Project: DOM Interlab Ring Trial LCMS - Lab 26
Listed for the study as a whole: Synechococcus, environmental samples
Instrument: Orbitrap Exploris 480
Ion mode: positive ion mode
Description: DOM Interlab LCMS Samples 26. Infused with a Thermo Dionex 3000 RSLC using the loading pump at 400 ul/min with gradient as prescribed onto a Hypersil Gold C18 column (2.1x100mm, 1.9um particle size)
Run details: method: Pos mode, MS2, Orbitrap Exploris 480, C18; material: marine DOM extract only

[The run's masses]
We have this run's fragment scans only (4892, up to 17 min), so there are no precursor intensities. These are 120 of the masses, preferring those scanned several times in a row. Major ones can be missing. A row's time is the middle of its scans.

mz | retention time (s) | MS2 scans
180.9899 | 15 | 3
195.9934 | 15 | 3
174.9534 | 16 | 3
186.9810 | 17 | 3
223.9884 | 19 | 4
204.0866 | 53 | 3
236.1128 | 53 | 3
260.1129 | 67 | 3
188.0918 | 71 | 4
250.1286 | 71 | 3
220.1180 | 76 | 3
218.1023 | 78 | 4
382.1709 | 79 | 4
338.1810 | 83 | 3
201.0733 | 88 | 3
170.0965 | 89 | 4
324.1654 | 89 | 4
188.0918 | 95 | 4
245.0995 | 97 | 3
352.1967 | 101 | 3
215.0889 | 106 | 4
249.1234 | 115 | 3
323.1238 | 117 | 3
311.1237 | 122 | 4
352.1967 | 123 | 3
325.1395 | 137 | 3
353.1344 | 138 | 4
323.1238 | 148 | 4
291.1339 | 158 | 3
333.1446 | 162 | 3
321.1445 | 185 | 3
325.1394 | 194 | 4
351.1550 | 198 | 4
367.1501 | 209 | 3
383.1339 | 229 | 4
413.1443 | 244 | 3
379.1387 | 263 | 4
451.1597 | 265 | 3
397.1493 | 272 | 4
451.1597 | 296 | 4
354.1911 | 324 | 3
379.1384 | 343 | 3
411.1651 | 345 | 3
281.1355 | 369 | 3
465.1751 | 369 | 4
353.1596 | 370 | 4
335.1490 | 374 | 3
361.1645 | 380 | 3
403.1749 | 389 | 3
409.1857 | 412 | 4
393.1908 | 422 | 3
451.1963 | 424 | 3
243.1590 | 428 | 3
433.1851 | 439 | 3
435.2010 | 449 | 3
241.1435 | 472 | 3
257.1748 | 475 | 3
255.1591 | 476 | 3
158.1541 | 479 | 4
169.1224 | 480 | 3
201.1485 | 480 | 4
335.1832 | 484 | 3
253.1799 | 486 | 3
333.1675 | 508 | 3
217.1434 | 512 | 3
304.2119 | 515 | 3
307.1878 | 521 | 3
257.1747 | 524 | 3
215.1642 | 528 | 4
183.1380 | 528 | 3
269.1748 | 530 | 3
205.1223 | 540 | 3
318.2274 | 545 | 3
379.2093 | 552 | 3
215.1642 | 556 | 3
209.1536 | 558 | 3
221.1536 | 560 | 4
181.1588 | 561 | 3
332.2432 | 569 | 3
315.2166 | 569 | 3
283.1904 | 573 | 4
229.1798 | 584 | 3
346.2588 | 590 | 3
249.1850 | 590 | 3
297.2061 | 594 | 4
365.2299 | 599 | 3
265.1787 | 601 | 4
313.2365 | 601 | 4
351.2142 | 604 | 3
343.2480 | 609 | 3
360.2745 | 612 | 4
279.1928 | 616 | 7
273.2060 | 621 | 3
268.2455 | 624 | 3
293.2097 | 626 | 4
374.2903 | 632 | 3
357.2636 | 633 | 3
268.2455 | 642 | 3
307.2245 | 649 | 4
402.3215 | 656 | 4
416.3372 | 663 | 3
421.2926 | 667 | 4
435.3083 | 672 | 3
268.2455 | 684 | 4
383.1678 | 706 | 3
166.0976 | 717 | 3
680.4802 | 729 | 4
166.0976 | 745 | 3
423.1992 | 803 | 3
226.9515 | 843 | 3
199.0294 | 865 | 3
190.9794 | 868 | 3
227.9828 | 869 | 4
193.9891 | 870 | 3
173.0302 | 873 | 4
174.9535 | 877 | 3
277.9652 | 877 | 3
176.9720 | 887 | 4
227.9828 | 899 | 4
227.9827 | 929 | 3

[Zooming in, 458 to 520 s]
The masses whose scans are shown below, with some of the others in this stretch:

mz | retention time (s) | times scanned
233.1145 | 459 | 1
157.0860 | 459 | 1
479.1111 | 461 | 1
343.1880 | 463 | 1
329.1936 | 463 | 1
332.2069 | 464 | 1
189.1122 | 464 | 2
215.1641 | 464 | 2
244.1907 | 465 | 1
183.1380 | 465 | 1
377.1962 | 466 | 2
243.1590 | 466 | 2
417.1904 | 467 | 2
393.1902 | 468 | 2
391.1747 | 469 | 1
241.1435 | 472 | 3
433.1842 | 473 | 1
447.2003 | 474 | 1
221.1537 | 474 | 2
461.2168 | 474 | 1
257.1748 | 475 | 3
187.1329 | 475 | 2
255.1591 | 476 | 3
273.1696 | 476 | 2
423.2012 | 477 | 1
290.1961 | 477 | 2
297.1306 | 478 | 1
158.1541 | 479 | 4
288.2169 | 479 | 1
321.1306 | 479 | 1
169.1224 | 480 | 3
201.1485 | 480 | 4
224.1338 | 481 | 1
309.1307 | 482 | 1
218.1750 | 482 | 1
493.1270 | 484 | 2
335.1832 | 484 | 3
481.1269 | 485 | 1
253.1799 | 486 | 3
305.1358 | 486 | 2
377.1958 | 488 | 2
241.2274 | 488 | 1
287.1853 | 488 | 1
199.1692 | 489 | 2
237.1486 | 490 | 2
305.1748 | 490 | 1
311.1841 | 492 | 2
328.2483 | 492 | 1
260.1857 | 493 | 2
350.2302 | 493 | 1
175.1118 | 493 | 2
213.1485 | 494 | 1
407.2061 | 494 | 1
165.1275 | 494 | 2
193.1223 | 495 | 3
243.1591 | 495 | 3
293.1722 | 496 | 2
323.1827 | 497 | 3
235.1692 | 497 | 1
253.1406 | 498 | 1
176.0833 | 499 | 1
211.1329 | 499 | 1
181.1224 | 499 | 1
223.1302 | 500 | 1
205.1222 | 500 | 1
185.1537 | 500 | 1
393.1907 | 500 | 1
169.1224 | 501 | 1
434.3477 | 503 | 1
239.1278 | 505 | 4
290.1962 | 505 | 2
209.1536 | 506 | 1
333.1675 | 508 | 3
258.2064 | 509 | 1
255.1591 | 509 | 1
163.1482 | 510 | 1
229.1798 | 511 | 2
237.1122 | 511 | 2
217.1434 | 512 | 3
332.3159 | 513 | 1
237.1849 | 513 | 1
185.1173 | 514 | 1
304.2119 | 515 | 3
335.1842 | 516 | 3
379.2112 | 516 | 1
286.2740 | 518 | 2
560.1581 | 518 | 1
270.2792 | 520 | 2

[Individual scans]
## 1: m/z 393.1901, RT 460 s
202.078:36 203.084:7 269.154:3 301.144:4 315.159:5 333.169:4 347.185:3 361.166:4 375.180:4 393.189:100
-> Composition C21H29O7+; not identified further.
Peak assignments:
269.154 C18H21O2+
301.144 C18H21O4+ (C3H8O3 lost)
315.159 C19H23O4+ (C2H6O3 lost)
333.169 C19H25O5+ (C2H4O2 lost)
347.185 C20H27O5+ (CH2O2 lost)
375.180 C21H27O6+ (H2O lost)
393.189 C21H29O7+ (precursor)

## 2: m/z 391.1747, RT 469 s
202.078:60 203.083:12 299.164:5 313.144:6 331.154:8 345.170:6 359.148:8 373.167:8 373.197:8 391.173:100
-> C21H27O7+; most likely C21H26O7 as [M+H]+. No structure assigned.
Peak assignments:
299.164 C19H23O3+ (C2H4O4 lost)
313.144 C19H21O4+ (C2H6O3 lost)
331.154 C19H23O5+ (C2H4O2 lost)
345.170 C20H25O5+ (CH2O2 lost)
359.148 C20H23O6+ (CH4O lost)
391.173 C21H27O7+ (precursor)
Candidates for C21H26O7 [M+H]+, with the chance of each:
Salvinorin B, COC(=O)C1CC(O)C(=O)C2C1(C)CCC1C(=O)OC(c3ccoc3)CC12C 0.12
COC1=CC(O)C2CC3OC(=O)CC4C(C)=C(OC)C(=O)C(C2(C)C1=O)C34C 0.03
other 0.85

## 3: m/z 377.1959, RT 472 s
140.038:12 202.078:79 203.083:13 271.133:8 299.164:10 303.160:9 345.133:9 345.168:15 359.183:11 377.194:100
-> C21H29O6+; most likely C21H28O6 as [M+H]+. No structure assigned.
Peak assignments:
271.133 C17H19O3+
299.164 C19H23O3+ (C2H6O3 lost)
303.160 C18H23O4+ (C3H6O2 lost)
377.194 C21H29O6+ (precursor)

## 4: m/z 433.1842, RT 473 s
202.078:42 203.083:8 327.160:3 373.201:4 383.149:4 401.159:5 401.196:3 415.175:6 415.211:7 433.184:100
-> Unknown.

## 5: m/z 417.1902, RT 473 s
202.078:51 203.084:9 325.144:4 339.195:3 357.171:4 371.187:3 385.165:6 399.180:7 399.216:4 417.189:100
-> C23H29O7+; most likely C23H28O7 as [M+H]+. No structure assigned.
Peak assignments:
325.144 C20H21O4+ (C3H8O3 lost)
339.195 C22H27O3+ (CH2O4 lost)
385.165 C22H25O6+ (CH4O lost)
399.180 C23H27O6+ (H2O lost)
417.189 C23H29O7+ (precursor)

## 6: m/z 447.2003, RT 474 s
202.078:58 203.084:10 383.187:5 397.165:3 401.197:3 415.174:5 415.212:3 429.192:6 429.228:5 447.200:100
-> Formula candidates: C24H31O8+ 0.55. Top candidate: [M+H]+ of C24H30O8. Assuming C24H31O8+: fragment formulas: 429.192 C24H29O7+, 415.174 C23H27O7+, 401.197 C23H29O6+, 397.165 C23H25O6+.

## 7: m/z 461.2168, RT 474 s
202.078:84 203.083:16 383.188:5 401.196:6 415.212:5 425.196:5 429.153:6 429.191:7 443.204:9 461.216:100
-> Tentative composition C25H33O8+.
Peak assignments:
401.196 C23H29O6+ (C2H4O2 lost)
415.212 C24H31O6+ (CH2O2 lost)
425.196 C25H29O6+ (2 H2O lost)
429.191 C24H29O7+ (CH4O lost)
461.216 C25H33O8+ (precursor)

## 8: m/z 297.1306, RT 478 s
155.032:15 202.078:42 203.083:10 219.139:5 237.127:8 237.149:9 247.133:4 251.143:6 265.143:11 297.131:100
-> Composition C13H22NaO6+; not identified further. Another ion of the same compound would help confirm this.

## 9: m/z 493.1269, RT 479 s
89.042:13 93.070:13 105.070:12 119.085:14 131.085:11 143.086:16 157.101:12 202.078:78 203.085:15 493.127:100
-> Small ions: 157.101 C12H13+, 143.086 C11H11+, 131.085 C10H11+, 119.085 C9H11+, 105.070 C8H9+, 93.070 C7H9+. Formula candidates: C22H25N2O9S+ 0.11.

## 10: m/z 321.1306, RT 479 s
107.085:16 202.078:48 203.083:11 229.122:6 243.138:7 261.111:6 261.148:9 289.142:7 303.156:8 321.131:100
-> Probably not a sample metabolite as such: calcium adduct ion, CaC15H25N2OS+.

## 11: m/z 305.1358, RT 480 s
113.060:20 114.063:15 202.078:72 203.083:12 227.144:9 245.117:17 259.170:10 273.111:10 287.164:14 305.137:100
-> Composition C15H22NaO5+; not identified further. Another ion of the same compound would help confirm this.

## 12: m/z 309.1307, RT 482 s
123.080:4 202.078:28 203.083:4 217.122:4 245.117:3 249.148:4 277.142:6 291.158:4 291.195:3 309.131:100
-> Composition C14H22NaO6+; not identified further. Another ion of the same compound would help confirm this.

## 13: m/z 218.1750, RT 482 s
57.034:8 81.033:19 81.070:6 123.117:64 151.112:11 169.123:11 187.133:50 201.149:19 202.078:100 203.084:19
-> Composition C11H24NO3+; not identified further. Another ion of the same compound would help confirm this.
Peak assignments:
57.034 C3H5O+
81.033 C5H5O+
81.070 C6H9+
123.117 C9H15+
151.112 C10H15O+
169.123 C10H17O2+
187.133 C10H19O3+ (CH5N lost)
201.149 C11H21O3+ (NH3 lost)

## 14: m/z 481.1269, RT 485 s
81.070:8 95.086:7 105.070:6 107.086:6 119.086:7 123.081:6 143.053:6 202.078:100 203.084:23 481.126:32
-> Small ions: 123.081 C8H11O+, 119.086 C9H11+, 107.086 C8H11+, 105.070 C8H9+, 95.086 C7H11+, 81.070 C6H9+.

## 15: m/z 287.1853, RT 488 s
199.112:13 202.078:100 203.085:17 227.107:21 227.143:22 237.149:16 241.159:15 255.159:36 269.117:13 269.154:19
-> Composition C15H27O5+; not identified further. Another ion of the same compound would help confirm this.

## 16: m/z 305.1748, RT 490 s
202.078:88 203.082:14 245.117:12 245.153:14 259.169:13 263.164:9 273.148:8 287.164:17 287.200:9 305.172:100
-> Composition C18H25O4+; not identified further.

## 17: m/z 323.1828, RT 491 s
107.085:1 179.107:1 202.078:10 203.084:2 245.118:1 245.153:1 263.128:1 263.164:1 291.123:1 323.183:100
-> Small ions: 107.085 C8H11+.

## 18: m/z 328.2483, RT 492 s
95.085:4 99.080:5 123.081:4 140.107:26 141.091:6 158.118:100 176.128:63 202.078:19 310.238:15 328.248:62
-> Level 3: C18H33NO4 | [M+H]+ | CC(C)CC1NC(=O)CCCCCCCC(C)OC(=O)CC1O or isomer.
Peak assignments:
123.081 C8H11O+
140.107 C8H14NO+
158.118 C8H16NO2+
176.128 C8H18NO3+
310.238 C18H32NO3+ (H2O lost)
328.248 C18H34NO4+ (precursor)

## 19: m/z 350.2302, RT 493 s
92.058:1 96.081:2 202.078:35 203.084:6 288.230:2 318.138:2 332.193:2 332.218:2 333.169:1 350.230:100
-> Elutes with scan 18, and together they fit one molecule, C18H33NO4, as [M+H]+ there and [M+Na]+ here. That would make the ion C18H33NNaO4+.

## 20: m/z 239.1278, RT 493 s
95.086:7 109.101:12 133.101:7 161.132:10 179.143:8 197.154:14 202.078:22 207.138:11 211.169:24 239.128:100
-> Tentative composition C13H19O4+.
Peak assignments:
95.086 C7H11+
109.101 C8H13+
133.101 C10H13+
161.132 C12H17+ (CH2O4 lost)
239.128 C13H19O4+ (precursor)

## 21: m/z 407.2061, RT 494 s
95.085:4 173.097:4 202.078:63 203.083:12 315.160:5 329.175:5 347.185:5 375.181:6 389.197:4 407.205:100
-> Tentative composition C22H31O7+. A better scan would help confirm this.
Peak assignments:
95.085 C7H11+
173.097 C12H13O+
315.160 C19H23O4+ (C3H8O3 lost)
329.175 C20H25O4+ (C2H6O3 lost)
347.185 C20H27O5+ (C2H4O2 lost)
375.181 C21H27O6+ (CH4O lost)
407.205 C22H31O7+ (precursor)

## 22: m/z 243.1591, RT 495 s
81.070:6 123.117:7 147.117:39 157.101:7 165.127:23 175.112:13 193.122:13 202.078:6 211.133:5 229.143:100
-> Composition C13H23O4+; not identified further.
Peak assignments:
81.070 C6H9+
123.117 C9H15+
147.117 C11H15+
157.101 C12H13+
165.127 C11H17O+ (C2H6O3 lost)
175.112 C12H15O+
193.122 C12H17O2+
211.133 C12H19O3+ (CH4O lost)
229.143 C12H21O4+ (CH2 lost)

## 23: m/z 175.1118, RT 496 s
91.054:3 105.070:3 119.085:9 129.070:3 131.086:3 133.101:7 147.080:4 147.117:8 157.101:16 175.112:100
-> Composition C12H15O+; not identified further. Possibly formed in the source.
Peak assignments:
91.054 C7H7+ (C5H8O lost)
105.070 C8H9+ (C4H6O lost)
119.085 C9H11+ (C3H4O lost)
129.070 C10H9+ (C2H6O lost)
131.086 C10H11+ (C2H4O lost)
133.101 C10H13+ (C2H2O lost)
147.080 C10H11O+ (C2H4 lost)
147.117 C11H15+ (CO lost)
157.101 C12H13+ (H2O lost)
175.112 C12H15O+ (precursor)

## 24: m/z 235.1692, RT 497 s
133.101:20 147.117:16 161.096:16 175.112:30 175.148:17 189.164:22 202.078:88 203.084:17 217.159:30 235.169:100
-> Composition C15H23O2+; not identified further.
Peak assignments:
133.101 C10H13+
147.117 C11H15+ (C4H8O2 lost)
161.096 C11H13O+ (C4H10O lost)
175.112 C12H15O+ (C3H8O lost)
175.148 C13H19+ (C2H4O2 lost)
189.164 C14H21+ (CH2O2 lost)
217.159 C15H21O+ (H2O lost)
235.169 C15H23O2+ (precursor)

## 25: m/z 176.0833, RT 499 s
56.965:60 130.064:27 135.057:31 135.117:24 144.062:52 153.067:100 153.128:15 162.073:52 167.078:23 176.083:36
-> No annotation.

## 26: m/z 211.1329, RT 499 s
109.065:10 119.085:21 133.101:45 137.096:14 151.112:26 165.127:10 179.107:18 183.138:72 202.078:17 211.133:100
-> Composition C12H19O3+; not identified further.
Peak assignments:
109.065 C7H9O+
119.085 C9H11+ (C3H8O3 lost)
133.101 C10H13+ (C2H6O3 lost)
137.096 C9H13O+ (C3H6O2 lost)
151.112 C10H15O+ (C2H4O2 lost)
165.127 C11H17O+ (CH2O2 lost)
179.107 C11H15O2+ (CH4O lost)
183.138 C11H19O2+ (CO lost)
211.133 C12H19O3+ (precursor)

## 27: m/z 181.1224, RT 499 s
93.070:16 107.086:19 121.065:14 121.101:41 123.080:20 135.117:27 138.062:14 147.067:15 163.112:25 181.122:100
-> Composition C11H17O2+; not identified further.
Peak assignments:
93.070 C7H9+ (C4H8O2 lost)
107.086 C8H11+ (C3H6O2 lost)
121.065 C8H9O+ (C3H8O lost)
121.101 C9H13+ (C2H4O2 lost)
123.080 C8H11O+ (C3H6O lost)
135.117 C10H15+ (CH2O2 lost)
163.112 C11H15O+ (H2O lost)
181.122 C11H17O2+ (precursor)

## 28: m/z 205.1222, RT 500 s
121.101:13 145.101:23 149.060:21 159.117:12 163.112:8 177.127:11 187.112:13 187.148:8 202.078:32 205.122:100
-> Composition C13H17O2+; not identified further.
Peak assignments:
121.101 C9H13+ (C4H4O2 lost)
145.101 C11H13+ (C2H4O2 lost)
149.060 C9H9O2+ (C4H8 lost)
159.117 C12H15+ (CH2O2 lost)
163.112 C11H15O+ (C2H2O lost)
177.127 C12H17O+ (CO lost)
187.112 C13H15O+ (H2O lost)
205.122 C13H17O2+ (precursor)

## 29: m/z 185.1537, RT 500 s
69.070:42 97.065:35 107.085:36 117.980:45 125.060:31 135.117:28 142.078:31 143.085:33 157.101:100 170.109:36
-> C11H21O2+; most likely C11H20O2 as [M+H]+. No structure assigned.

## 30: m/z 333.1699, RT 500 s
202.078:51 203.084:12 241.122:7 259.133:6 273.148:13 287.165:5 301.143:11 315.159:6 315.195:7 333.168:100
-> Composition C19H25O5+; not identified further.
Peak assignments:
241.122 C16H17O2+ (C3H8O3 lost)
259.133 C16H19O3+ (C3H6O2 lost)
273.148 C17H21O3+ (C2H4O2 lost)
287.165 C18H23O3+ (CH2O2 lost)
301.143 C18H21O4+ (CH4O lost)
315.159 C19H23O4+ (H2O lost)
333.168 C19H25O5+ (precursor)

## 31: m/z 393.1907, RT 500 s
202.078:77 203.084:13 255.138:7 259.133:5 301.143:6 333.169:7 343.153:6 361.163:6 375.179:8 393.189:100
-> C21H29O7+; most likely C21H28O7 as [M+H]+. No structure assigned.
Peak assignments:
255.138 C17H19O2+
259.133 C16H19O3+
301.143 C18H21O4+ (C3H8O3 lost)
333.169 C19H25O5+ (C2H4O2 lost)
343.153 C20H23O5+
375.179 C21H27O6+ (H2O lost)
393.189 C21H29O7+ (precursor)

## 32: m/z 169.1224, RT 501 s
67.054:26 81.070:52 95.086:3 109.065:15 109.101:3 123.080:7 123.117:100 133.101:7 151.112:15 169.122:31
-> Composition C10H17O2+; not identified further.
Peak assignments:
67.054 C5H7+
81.070 C6H9+ (C4H8O2 lost)
109.065 C7H9O+ (C3H8O lost)
123.080 C8H11O+ (C2H6O lost)
123.117 C9H15+ (CH2O2 lost)
133.101 C10H13+ (2 H2O lost)
151.112 C10H15O+ (H2O lost)
169.122 C10H17O2+ (precursor)

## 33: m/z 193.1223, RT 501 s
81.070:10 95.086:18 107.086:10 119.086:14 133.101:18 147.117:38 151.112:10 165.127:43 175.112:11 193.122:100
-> Composition C12H17O2+; not identified further.
Peak assignments:
81.070 C6H9+
95.086 C7H11+ (C5H6O2 lost)
107.086 C8H11+ (C4H6O2 lost)
119.086 C9H11+ (C3H6O2 lost)
133.101 C10H13+ (C2H4O2 lost)
147.117 C11H15+ (CH2O2 lost)
151.112 C10H15O+ (C2H2O lost)
165.127 C11H17O+ (CO lost)
175.112 C12H15O+ (H2O lost)
193.122 C12H17O2+ (precursor)

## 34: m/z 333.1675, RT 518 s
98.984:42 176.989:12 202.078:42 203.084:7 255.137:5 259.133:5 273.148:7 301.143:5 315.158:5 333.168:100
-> Tentative composition C17H26NaO5+. Another ion of the same compound would help confirm this.

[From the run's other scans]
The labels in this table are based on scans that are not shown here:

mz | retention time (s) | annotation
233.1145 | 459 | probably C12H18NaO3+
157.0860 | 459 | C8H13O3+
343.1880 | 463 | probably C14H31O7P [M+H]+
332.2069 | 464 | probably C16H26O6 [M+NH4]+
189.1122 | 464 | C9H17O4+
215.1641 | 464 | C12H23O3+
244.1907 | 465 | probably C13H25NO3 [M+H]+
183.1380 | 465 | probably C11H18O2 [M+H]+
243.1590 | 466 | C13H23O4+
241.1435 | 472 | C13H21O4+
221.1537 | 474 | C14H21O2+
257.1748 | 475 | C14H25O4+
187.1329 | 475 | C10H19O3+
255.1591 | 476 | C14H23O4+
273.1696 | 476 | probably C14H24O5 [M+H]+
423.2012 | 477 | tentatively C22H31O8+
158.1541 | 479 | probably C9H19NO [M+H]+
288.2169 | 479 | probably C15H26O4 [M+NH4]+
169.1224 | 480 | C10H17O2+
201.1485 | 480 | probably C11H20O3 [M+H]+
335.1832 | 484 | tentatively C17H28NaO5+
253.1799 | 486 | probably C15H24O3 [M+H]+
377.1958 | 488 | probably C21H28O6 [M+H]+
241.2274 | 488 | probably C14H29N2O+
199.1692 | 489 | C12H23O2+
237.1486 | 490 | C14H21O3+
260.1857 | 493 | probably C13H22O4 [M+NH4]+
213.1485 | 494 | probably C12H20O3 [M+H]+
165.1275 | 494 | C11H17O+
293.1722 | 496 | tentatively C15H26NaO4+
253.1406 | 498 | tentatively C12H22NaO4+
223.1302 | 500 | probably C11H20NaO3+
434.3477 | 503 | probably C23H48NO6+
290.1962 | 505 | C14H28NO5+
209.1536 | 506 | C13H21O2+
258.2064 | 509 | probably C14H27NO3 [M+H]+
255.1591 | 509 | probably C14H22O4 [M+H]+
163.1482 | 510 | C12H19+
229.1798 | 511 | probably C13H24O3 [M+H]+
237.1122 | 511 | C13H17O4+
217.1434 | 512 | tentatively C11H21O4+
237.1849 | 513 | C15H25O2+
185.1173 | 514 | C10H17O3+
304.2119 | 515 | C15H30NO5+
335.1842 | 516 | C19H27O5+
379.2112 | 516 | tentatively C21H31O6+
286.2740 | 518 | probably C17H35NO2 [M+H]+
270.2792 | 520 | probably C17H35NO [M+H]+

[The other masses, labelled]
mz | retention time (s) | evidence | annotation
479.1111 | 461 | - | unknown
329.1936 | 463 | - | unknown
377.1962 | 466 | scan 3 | probably C21H28O6 [M+H]+
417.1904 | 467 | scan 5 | probably C23H28O7 [M+H]+
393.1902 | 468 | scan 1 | C21H29O7+
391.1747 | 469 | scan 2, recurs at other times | probably C21H26O7 [M+H]+ (perhaps background, or a peak's tail)
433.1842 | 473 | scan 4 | unknown
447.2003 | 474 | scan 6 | unknown
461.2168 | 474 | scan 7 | tentatively C25H33O8+
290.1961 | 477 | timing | probably [M+NH4]+ of the molecule that gives 273.1696 (C14H24O5)
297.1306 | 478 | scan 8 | probably C13H22NaO6+
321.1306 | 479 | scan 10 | probably a calcium adduct ion
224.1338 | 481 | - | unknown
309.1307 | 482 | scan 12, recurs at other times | probably C14H22NaO6+ (perhaps background, or a peak's tail)
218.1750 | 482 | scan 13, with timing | probably [M+NH4]+ of the molecule that gives 201.1485 (C11H20O3)
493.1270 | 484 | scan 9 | unknown
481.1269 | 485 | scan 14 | unknown
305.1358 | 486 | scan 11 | probably C15H22NaO5+
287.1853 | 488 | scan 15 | probably C15H27O5+
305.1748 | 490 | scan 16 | probably C18H25O4+
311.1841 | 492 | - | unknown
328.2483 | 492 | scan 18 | tentatively CC(C)CC1NC(=O)CCCCCCCC(C)OC(=O)CC1O or an isomer, C18H33NO4 [M+H]+
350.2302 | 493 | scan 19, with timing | probably [M+Na]+ of the molecule that gives 328.2483 (tentatively CC(C)CC1NC(=O)CCCCCCCC(C)OC(=O)CC1O or an isomer)
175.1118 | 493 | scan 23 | C12H15O+
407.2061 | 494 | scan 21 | tentatively C22H31O7+
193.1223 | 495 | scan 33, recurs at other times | C12H17O2+ (perhaps background, or a peak's tail)
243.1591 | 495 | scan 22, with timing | probably [M+H]+ of the molecule that gives 260.1857 (C13H22O4)
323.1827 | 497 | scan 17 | unknown
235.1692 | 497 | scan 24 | C15H23O2+
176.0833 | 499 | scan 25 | unknown
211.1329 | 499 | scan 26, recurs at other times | C12H19O3+ (perhaps background, or a peak's tail)
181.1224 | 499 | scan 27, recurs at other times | C11H17O2+ (perhaps background, or a peak's tail)
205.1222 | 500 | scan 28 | C13H17O2+
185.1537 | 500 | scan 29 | probably C11H20O2 [M+H]+
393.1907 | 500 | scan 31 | probably C21H28O7 [M+H]+
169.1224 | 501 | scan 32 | C10H17O2+
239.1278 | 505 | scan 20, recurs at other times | tentatively C13H19O4+ (perhaps background, or a peak's tail)
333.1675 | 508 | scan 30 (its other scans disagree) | C19H25O5+
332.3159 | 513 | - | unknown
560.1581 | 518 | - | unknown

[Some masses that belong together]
- At 476 s, 2 masses probably come from one molecule, C14H24O5: 273.1696 [M+H]+ and 290.1961 [M+NH4]+.
- At 480 s, 2 masses probably come from one molecule, C11H20O3: 201.1485 [M+H]+ and 218.1750 [M+NH4]+.
- At 492 s, 2 masses probably come from one molecule, tentatively CC(C)CC1NC(=O)CCCCCCCC(C)OC(=O)CC1O or an isomer (C18H33NO4): 328.2483 [M+H]+ and 350.2302 [M+Na]+.
- At 493 s, 2 masses probably come from one molecule, C13H22O4: 260.1857 [M+NH4]+ and 243.1591 [M+H]+.